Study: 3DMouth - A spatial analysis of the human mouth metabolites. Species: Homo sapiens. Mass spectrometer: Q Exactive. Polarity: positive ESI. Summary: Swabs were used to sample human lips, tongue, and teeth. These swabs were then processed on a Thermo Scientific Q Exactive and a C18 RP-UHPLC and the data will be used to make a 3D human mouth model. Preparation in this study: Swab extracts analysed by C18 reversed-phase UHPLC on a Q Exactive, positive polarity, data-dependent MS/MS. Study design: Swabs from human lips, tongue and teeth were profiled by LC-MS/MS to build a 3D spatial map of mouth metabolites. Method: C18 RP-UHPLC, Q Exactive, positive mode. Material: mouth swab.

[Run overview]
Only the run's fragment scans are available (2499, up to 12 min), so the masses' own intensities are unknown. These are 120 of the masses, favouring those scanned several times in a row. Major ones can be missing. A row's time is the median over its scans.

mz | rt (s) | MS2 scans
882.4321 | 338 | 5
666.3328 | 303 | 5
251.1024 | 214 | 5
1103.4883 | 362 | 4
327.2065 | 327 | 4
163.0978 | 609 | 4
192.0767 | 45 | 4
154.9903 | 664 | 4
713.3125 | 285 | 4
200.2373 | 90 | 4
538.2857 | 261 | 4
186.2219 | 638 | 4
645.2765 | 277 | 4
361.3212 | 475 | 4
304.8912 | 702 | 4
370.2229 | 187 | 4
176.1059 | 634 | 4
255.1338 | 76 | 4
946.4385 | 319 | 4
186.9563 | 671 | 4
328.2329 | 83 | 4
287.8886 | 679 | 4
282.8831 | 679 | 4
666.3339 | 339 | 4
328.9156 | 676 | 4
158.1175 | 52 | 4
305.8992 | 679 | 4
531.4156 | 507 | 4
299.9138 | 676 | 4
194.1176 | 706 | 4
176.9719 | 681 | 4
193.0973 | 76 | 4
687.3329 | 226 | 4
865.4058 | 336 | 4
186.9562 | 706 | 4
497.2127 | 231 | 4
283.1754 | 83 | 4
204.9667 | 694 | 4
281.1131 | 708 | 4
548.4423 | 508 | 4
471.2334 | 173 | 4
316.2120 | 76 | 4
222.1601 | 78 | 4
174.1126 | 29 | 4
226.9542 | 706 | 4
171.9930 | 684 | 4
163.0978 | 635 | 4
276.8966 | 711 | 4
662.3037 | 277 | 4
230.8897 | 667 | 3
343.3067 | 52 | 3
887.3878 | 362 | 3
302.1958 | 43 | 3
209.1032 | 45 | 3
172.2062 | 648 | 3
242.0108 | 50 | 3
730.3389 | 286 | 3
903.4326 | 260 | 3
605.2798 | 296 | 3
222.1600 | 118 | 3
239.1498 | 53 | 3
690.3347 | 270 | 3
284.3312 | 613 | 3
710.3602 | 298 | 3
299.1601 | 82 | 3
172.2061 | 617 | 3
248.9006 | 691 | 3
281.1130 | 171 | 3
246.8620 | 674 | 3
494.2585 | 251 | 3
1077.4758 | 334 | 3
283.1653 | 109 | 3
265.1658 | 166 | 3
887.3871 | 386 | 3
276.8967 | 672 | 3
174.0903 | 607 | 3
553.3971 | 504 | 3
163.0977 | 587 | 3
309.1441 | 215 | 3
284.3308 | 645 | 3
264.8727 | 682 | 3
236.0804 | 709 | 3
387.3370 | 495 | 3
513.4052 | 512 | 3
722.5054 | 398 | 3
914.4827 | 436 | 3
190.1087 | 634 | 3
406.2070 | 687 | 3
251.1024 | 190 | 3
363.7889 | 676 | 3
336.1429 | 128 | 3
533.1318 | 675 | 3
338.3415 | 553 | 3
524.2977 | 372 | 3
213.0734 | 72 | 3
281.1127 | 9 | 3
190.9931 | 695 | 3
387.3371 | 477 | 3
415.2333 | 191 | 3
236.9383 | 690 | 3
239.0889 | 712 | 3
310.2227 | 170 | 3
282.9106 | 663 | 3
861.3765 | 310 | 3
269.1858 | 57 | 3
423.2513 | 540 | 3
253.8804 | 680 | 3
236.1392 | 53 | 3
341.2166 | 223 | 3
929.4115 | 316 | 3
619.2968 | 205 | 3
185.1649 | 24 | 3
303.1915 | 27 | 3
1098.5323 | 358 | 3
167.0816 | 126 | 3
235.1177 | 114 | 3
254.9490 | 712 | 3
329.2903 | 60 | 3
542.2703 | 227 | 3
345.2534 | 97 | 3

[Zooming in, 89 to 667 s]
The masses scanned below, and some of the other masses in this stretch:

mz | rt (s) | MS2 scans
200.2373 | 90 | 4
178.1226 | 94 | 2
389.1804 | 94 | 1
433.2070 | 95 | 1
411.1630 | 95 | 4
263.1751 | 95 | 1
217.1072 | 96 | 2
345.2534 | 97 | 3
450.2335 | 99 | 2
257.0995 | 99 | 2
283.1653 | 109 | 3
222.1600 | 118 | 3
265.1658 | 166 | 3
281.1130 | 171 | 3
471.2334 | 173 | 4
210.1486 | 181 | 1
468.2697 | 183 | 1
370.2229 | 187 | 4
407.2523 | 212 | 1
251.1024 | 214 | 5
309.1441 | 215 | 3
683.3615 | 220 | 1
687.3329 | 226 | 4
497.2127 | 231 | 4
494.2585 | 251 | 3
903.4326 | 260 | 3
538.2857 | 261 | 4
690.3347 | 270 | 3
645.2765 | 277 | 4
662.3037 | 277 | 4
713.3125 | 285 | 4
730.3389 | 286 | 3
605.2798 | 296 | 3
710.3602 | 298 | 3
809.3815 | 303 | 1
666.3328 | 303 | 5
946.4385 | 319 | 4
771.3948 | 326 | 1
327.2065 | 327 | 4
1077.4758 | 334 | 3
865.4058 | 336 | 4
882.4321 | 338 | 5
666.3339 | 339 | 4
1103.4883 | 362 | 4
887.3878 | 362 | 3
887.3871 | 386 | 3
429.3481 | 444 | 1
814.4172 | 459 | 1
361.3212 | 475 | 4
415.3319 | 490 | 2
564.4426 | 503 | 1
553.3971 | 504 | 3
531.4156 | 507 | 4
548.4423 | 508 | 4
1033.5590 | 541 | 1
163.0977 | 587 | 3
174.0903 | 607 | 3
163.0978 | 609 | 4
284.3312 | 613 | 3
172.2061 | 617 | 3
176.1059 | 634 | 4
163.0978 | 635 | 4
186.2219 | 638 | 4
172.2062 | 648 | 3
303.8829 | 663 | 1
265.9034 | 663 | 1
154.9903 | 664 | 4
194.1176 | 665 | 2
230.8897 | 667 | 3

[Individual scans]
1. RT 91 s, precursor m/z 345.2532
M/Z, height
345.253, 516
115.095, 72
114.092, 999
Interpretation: Tentative composition C21H33N2O2+.
Annotated peaks:
- m/z 114.092 C6H12NO+
- m/z 345.253 C21H33N2O2+ (precursor)

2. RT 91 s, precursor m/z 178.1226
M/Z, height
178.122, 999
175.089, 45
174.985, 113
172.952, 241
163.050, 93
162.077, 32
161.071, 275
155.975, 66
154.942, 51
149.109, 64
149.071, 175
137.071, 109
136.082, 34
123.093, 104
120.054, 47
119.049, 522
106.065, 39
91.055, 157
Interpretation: Composition C11H16NO+; not identified further.

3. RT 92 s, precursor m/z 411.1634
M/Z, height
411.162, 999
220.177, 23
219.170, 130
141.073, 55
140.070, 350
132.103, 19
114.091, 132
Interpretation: Composition C18H28NaO9+; not identified further. This ion alone may not settle the call.

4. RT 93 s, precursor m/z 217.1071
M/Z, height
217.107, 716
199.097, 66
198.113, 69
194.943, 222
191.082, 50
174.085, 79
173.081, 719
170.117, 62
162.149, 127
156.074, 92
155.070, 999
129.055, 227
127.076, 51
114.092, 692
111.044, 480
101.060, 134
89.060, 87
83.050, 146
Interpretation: Tentative composition C10H17O5+. Likely class: Carboxylic acids and derivatives.
Annotated peaks:
- m/z 83.050 C5H7O+
- m/z 89.060 C4H9O2+
- m/z 101.060 C5H9O2+
- m/z 111.044 C6H7O2+
- m/z 127.076 C7H11O2+ (loss of C3H6O3)
- m/z 129.055 C6H9O3+ (loss of C4H8O2)
- m/z 199.097 C10H15O4+ (loss of H2O)
- m/z 217.107 C10H17O5+ (precursor)

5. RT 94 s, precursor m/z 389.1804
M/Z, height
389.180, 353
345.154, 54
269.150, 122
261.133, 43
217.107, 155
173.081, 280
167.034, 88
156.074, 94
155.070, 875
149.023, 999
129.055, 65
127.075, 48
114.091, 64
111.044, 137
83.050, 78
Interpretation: Tentatively 1,4,7,14,17-pentaoxacyclotricosane-8,13,18,23-tetrone, O=C1CCCCC(=O)OCCOC(=O)CCCCC(=O)OCCOCCO1 (C18H28O9, [M+H]+).
Annotated peaks:
- m/z 83.050 C5H7O+
- m/z 111.044 C6H7O2+
- m/z 127.075 C7H11O2+
- m/z 129.055 C6H9O3+
- m/z 149.023 C8H5O3+
- m/z 167.034 C8H7O4+
- m/z 217.107 C10H17O5+
- m/z 261.133 C12H21O6+
- m/z 345.154 C16H25O8+ (loss of C2H4O)
- m/z 389.180 C18H29O9+ (precursor)
Chance of each structure for C18H28O9 [M+H]+:
- 1,4,7,14,17-pentaoxacyclotricosane-8,13,18,23-tetrone, O=C1CCCCC(=O)OCCOC(=O)CCCCC(=O)OCCOCCO1 64%
- not listed 36%

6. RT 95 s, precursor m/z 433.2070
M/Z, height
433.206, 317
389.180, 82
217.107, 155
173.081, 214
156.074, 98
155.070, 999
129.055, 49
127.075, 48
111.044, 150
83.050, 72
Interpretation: Tentatively 1,4,7,14,17,20-hexaoxacyclohexacosane-8,13,21,26-tetrone, O=C1CCCCC(=O)OCCOCCOC(=O)CCCCC(=O)OCCOCCO1 (C20H32O10, [M+H]+). Likely class: Carboxylic acids and derivatives.
Annotated peaks:
- m/z 83.050 C5H7O+
- m/z 111.044 C6H7O2+
- m/z 127.075 C7H11O2+
- m/z 129.055 C6H9O3+
- m/z 217.107 C10H17O5+
- m/z 389.180 C18H29O9+ (loss of C2H4O)
- m/z 433.206 C20H33O10+ (precursor)
Chance of each structure for C20H32O10 [M+H]+:
- 1,4,7,14,17,20-hexaoxacyclohexacosane-8,13,21,26-tetrone, O=C1CCCCC(=O)OCCOCCOC(=O)CCCCC(=O)OCCOCCO1 67%
- not listed 33%

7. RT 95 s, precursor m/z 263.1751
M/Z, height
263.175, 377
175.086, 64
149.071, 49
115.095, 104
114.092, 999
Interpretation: Likely formula C15H22N2O2 ([M+H]+, ion C15H23N2O2+).
Annotated peaks:
- m/z 114.092 C6H12NO+
- m/z 149.071 C8H9N2O+
- m/z 175.086 C10H11N2O+ (loss of C5H12O)
- m/z 263.175 C15H23N2O2+ (precursor)
Chance of each structure for C15H22N2O2 [M+H]+:
- N-(2,6-dimethylphenyl)-2-morpholin-4-ylpropanamide, Cc1cccc(C)c1NC(=O)C(C)N1CCOCC1 13%
- not listed 87%

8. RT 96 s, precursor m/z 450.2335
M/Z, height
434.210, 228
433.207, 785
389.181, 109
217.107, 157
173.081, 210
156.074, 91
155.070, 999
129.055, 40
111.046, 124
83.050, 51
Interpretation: [M+NH4]+ of C20H32O10, probably 1,4,7,14,17,20-hexaoxacyclohexacosane-8,13,21,26-tetrone, O=C1CCCCC(=O)OCCOCCOC(=O)CCCCC(=O)OCCOCCO1. Likely class: Carboxylic acids and derivatives.
Annotated peaks:
- m/z 83.050 C5H7O+
- m/z 111.046 C6H7O2+
- m/z 129.055 C6H9O3+
- m/z 217.107 C10H17O5+
- m/z 389.181 C18H29O9+ (loss of C2H7NO)
- m/z 433.207 C20H33O10+ (loss of NH3)
Chance of each structure for C20H32O10 [M+NH4]+:
- 1,4,7,14,17,20-hexaoxacyclohexacosane-8,13,21,26-tetrone, O=C1CCCCC(=O)OCCOCCOC(=O)CCCCC(=O)OCCOCCO1 74%
- not listed 26%

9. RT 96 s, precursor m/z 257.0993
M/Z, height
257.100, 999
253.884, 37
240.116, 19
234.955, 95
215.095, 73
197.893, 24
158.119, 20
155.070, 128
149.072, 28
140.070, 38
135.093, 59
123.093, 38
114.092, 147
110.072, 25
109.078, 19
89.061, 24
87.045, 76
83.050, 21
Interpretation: Composition C10H18NaO6+; not identified further. This ion alone may not settle the call.

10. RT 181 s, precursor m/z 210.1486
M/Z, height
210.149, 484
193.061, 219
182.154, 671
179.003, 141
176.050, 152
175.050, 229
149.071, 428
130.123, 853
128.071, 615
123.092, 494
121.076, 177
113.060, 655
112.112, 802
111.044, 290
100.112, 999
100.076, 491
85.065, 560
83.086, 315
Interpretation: Composition C12H20NO2+; not identified further.
Annotated peaks:
- m/z 83.086 C6H11+
- m/z 85.065 C5H9O+
- m/z 100.076 C5H10NO+
- m/z 100.112 C6H14N+
- m/z 111.044 C6H7O2+ (loss of C6H13N)
- m/z 112.112 C7H14N+ (loss of C5H6O2)
- m/z 113.060 C6H9O2+ (loss of C6H11N)
- m/z 128.071 C6H10NO2+ (loss of C6H10)
- m/z 130.123 C7H16NO+ (loss of C5H4O)
- m/z 182.154 C11H20NO+ (loss of CO)
- m/z 210.149 C12H20NO2+ (precursor)

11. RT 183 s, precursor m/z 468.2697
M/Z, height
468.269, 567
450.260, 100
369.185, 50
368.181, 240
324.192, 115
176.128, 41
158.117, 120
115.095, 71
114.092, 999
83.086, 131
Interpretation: Likely formula C23H37N3O7 ([M+H]+, ion C23H38N3O7+). Likely class: Benzene and substituted derivatives.
Annotated peaks:
- m/z 83.086 C6H11+
- m/z 114.092 C6H12NO+
- m/z 158.117 C8H16NO2+
- m/z 176.128 C8H18NO3+
- m/z 324.192 C16H26N3O4+
- m/z 368.181 C17H26N3O6+
- m/z 450.260 C23H36N3O6+ (loss of H2O)
- m/z 468.269 C23H38N3O7+ (precursor)

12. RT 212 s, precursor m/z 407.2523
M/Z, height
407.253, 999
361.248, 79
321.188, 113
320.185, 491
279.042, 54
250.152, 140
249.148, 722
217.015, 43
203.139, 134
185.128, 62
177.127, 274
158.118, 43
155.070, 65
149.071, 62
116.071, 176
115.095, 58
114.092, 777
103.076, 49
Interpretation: Precursor loses CH2O2 to 361.248. Formula candidates: C22H35N2O5+ 0.50. If right, neutral C22H34N2O5, [M+H]+. If C22H35N2O5+: fragments: 361.248 C21H33N2O3+, 320.185 C18H26NO4+, 249.148 C15H21O3+, 203.139 C9H19N2O3+, 185.128 C9H17N2O2+, 177.127 C12H17O+, 158.118 C8H16NO2+, 149.071 C8H9N2O+, 116.071 C5H10NO2+, 114.092 C6H12NO+, 103.076 C5H11O2+. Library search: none.

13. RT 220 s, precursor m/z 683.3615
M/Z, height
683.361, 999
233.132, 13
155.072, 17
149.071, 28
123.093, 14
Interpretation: Composition C30H60KO14+; not identified further. This ion alone may not settle the call.

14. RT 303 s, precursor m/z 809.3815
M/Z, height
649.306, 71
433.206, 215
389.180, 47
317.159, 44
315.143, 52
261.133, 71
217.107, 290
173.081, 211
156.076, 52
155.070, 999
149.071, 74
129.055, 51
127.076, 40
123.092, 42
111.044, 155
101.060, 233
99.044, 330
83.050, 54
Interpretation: Tentative composition C37H61O19+. This ion alone may not settle the call.
Annotated peaks:
- m/z 83.050 C5H7O+
- m/z 99.044 C5H7O2+
- m/z 101.060 C5H9O2+
- m/z 111.044 C6H7O2+
- m/z 127.076 C7H11O2+
- m/z 129.055 C6H9O3+
- m/z 217.107 C10H17O5+
- m/z 261.133 C12H21O6+
- m/z 315.143 C15H23O7+
- m/z 317.159 C15H25O7+
- m/z 389.180 C18H29O9+
- m/z 433.206 C20H33O10+
- m/z 649.306 C30H49O15+

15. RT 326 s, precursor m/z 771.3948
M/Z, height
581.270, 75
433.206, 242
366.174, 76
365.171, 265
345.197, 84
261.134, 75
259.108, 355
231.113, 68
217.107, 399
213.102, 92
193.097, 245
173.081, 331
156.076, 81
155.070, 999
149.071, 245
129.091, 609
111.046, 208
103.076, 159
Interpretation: Small ions: 111.046 C6H7O2+. Formula: undetermined. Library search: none.

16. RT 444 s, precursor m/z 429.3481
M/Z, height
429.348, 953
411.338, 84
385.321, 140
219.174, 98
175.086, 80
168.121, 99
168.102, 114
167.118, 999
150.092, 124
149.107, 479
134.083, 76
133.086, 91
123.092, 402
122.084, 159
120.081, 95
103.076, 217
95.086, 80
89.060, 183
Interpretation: Likely formula C27H44N2O2 ([M+H]+, ion C27H45N2O2+).
Annotated peaks:
- m/z 95.086 C7H11+
- m/z 103.076 C5H11O2+
- m/z 120.081 C8H10N+
- m/z 123.092 C7H11N2+
- m/z 149.107 C9H13N2+
- m/z 150.092 C9H12NO+
- m/z 167.118 C9H15N2O+
- m/z 168.102 C9H14NO2+
- m/z 175.086 C10H11N2O+
- m/z 219.174 C15H23O+
- m/z 385.321 C25H41N2O+ (loss of C2H4O)
- m/z 411.338 C27H43N2O+ (loss of H2O)
- m/z 429.348 C27H45N2O2+ (precursor)

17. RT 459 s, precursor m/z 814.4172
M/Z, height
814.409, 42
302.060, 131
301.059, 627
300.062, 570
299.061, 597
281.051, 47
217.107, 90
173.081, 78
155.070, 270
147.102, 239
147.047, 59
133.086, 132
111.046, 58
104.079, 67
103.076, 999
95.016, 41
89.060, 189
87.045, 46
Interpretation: Small ions: 111.046 C6H7O2+, 89.060 C4H9O2+. Possible markers: 89.060 (polyethylene glycol unit). Formula: undetermined. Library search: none.

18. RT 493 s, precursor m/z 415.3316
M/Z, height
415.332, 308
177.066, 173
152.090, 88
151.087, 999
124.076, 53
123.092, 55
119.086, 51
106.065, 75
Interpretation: Likely formula C26H42N2O2 ([M+H]+, ion C26H43N2O2+). Likely class: Benzene and substituted derivatives.
Annotated peaks:
- m/z 106.065 C7H8N+
- m/z 119.086 C9H11+
- m/z 123.092 C7H11N2+
- m/z 124.076 C7H10NO+
- m/z 151.087 C8H11N2O+
- m/z 177.066 C9H9N2O2+
- m/z 415.332 C26H43N2O2+ (precursor)

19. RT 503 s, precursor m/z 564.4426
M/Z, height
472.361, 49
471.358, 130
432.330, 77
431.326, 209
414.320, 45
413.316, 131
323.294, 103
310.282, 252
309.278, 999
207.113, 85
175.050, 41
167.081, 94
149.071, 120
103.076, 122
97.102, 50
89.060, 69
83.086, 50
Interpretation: Composition C30H62NO8+; not identified further.
Annotated peaks:
- m/z 83.086 C6H11+
- m/z 97.102 C7H13+
- m/z 103.076 C5H11O2+
- m/z 309.278 C20H37O2+

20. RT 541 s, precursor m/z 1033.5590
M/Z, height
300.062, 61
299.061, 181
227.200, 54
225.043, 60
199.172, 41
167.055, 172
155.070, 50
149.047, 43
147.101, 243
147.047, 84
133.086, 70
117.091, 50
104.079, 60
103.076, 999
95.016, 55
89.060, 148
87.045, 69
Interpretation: Small ions: 89.060 C4H9O2+, 87.045 C4H7O2+. Formula: undetermined. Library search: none.

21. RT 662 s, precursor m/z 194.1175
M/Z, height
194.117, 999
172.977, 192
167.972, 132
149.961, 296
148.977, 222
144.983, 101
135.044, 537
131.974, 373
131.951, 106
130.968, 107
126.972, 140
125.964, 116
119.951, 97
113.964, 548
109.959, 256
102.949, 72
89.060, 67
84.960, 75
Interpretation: Tentative composition C11H16NO2+. Some main peaks are unassigned, so the spectrum may be mixed.

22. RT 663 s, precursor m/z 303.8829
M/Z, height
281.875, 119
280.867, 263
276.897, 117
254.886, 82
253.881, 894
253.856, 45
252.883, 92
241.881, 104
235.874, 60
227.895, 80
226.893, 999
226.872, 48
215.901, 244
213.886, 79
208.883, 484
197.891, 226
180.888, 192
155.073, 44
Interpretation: Reads as inorganic or metal-containing ion.

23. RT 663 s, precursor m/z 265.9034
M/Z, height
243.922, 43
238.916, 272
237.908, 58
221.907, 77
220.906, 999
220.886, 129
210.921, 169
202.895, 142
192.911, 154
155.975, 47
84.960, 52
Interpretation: Reads as inorganic or metal-containing ion.

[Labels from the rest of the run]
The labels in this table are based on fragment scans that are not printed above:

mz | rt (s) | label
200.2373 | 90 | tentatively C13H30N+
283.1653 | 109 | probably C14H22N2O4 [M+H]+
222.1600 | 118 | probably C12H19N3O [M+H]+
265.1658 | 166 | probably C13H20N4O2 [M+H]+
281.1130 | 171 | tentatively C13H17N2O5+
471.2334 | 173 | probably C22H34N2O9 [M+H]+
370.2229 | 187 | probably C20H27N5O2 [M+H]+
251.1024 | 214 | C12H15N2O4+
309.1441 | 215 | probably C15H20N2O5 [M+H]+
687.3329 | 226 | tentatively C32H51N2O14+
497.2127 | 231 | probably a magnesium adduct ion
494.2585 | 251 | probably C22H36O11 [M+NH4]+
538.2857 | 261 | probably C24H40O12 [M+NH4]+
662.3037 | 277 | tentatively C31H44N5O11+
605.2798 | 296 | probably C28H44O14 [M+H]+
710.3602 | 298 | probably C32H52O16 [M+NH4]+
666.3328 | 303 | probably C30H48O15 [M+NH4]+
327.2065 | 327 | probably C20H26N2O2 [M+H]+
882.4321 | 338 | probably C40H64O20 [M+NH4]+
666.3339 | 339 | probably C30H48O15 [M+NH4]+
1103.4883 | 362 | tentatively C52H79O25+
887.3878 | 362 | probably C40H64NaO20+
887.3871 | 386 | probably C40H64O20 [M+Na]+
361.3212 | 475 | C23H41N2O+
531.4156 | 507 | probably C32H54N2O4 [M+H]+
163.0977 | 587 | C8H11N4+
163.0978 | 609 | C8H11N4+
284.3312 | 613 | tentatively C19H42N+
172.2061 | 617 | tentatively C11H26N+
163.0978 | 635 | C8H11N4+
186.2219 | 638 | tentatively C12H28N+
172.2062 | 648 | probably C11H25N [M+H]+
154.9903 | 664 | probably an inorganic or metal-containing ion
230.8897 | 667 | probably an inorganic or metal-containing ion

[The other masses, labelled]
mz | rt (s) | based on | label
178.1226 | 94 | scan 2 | probably C11H16NO+
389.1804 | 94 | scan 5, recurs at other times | tentatively 1,4,7,14,17-pentaoxacyclotricosane-8,13,18,23-tetrone, C18H28O9 [M+H]+, usually a lab contaminant (perhaps background, or a peak's tail)
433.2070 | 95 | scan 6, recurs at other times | tentatively 1,4,7,14,17,20-hexaoxacyclohexacosane-8,13,21,26-tetrone, C20H32O10 [M+H]+, usually a lab contaminant (perhaps background, or a peak's tail)
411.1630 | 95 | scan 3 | probably C18H28NaO9+
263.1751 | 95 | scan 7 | probably C15H22N2O2 [M+H]+
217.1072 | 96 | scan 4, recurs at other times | tentatively C10H17O5+ (perhaps background, or a peak's tail)
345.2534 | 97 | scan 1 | tentatively C21H33N2O2+
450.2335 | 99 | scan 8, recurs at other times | likely 1,4,7,14,17,20-hexaoxacyclohexacosane-8,13,21,26-tetrone, C20H32O10 [M+NH4]+, usually a lab contaminant (perhaps background, or a peak's tail)
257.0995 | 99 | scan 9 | probably C10H18NaO6+
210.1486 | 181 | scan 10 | C12H20NO2+
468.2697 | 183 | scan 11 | probably C23H37N3O7 [M+H]+
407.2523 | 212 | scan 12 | unknown
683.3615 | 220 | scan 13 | probably C30H60KO14+, in a PEG-type series, so probably a contaminant
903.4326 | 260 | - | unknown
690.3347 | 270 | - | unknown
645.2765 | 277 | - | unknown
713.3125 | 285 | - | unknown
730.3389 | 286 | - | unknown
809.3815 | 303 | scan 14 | tentatively C37H61O19+
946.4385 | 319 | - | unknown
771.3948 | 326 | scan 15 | unknown
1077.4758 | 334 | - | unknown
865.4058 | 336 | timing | probably [M+H]+ of the molecule that gives 882.4321 (C40H64O20)
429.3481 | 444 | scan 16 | probably C27H44N2O2 [M+H]+
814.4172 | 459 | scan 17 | unknown
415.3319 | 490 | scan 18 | probably C26H42N2O2 [M+H]+
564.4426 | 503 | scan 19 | C30H62NO8+
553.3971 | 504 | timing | probably [M+Na]+ of the molecule that gives 531.4156 (C32H54N2O4)
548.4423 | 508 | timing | probably [M+NH4]+ of the molecule that gives 531.4156 (C32H54N2O4)
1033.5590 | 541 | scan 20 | unknown
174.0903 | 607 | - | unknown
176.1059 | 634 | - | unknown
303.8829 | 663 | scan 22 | probably an inorganic or metal-containing ion
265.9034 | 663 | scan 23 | probably an inorganic or metal-containing ion
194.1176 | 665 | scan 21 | tentatively C11H16NO2+ (the spectrum may be mixed)

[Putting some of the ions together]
- At 338 s, 2 masses probably come from one molecule, C40H64O20: 882.4321 [M+NH4]+ and 865.4058 [M+H]+.
- At 507 s, 3 masses probably come from one molecule, C32H54N2O4: 531.4156 [M+H]+, 553.3971 [M+Na]+ and 548.4423 [M+NH4]+.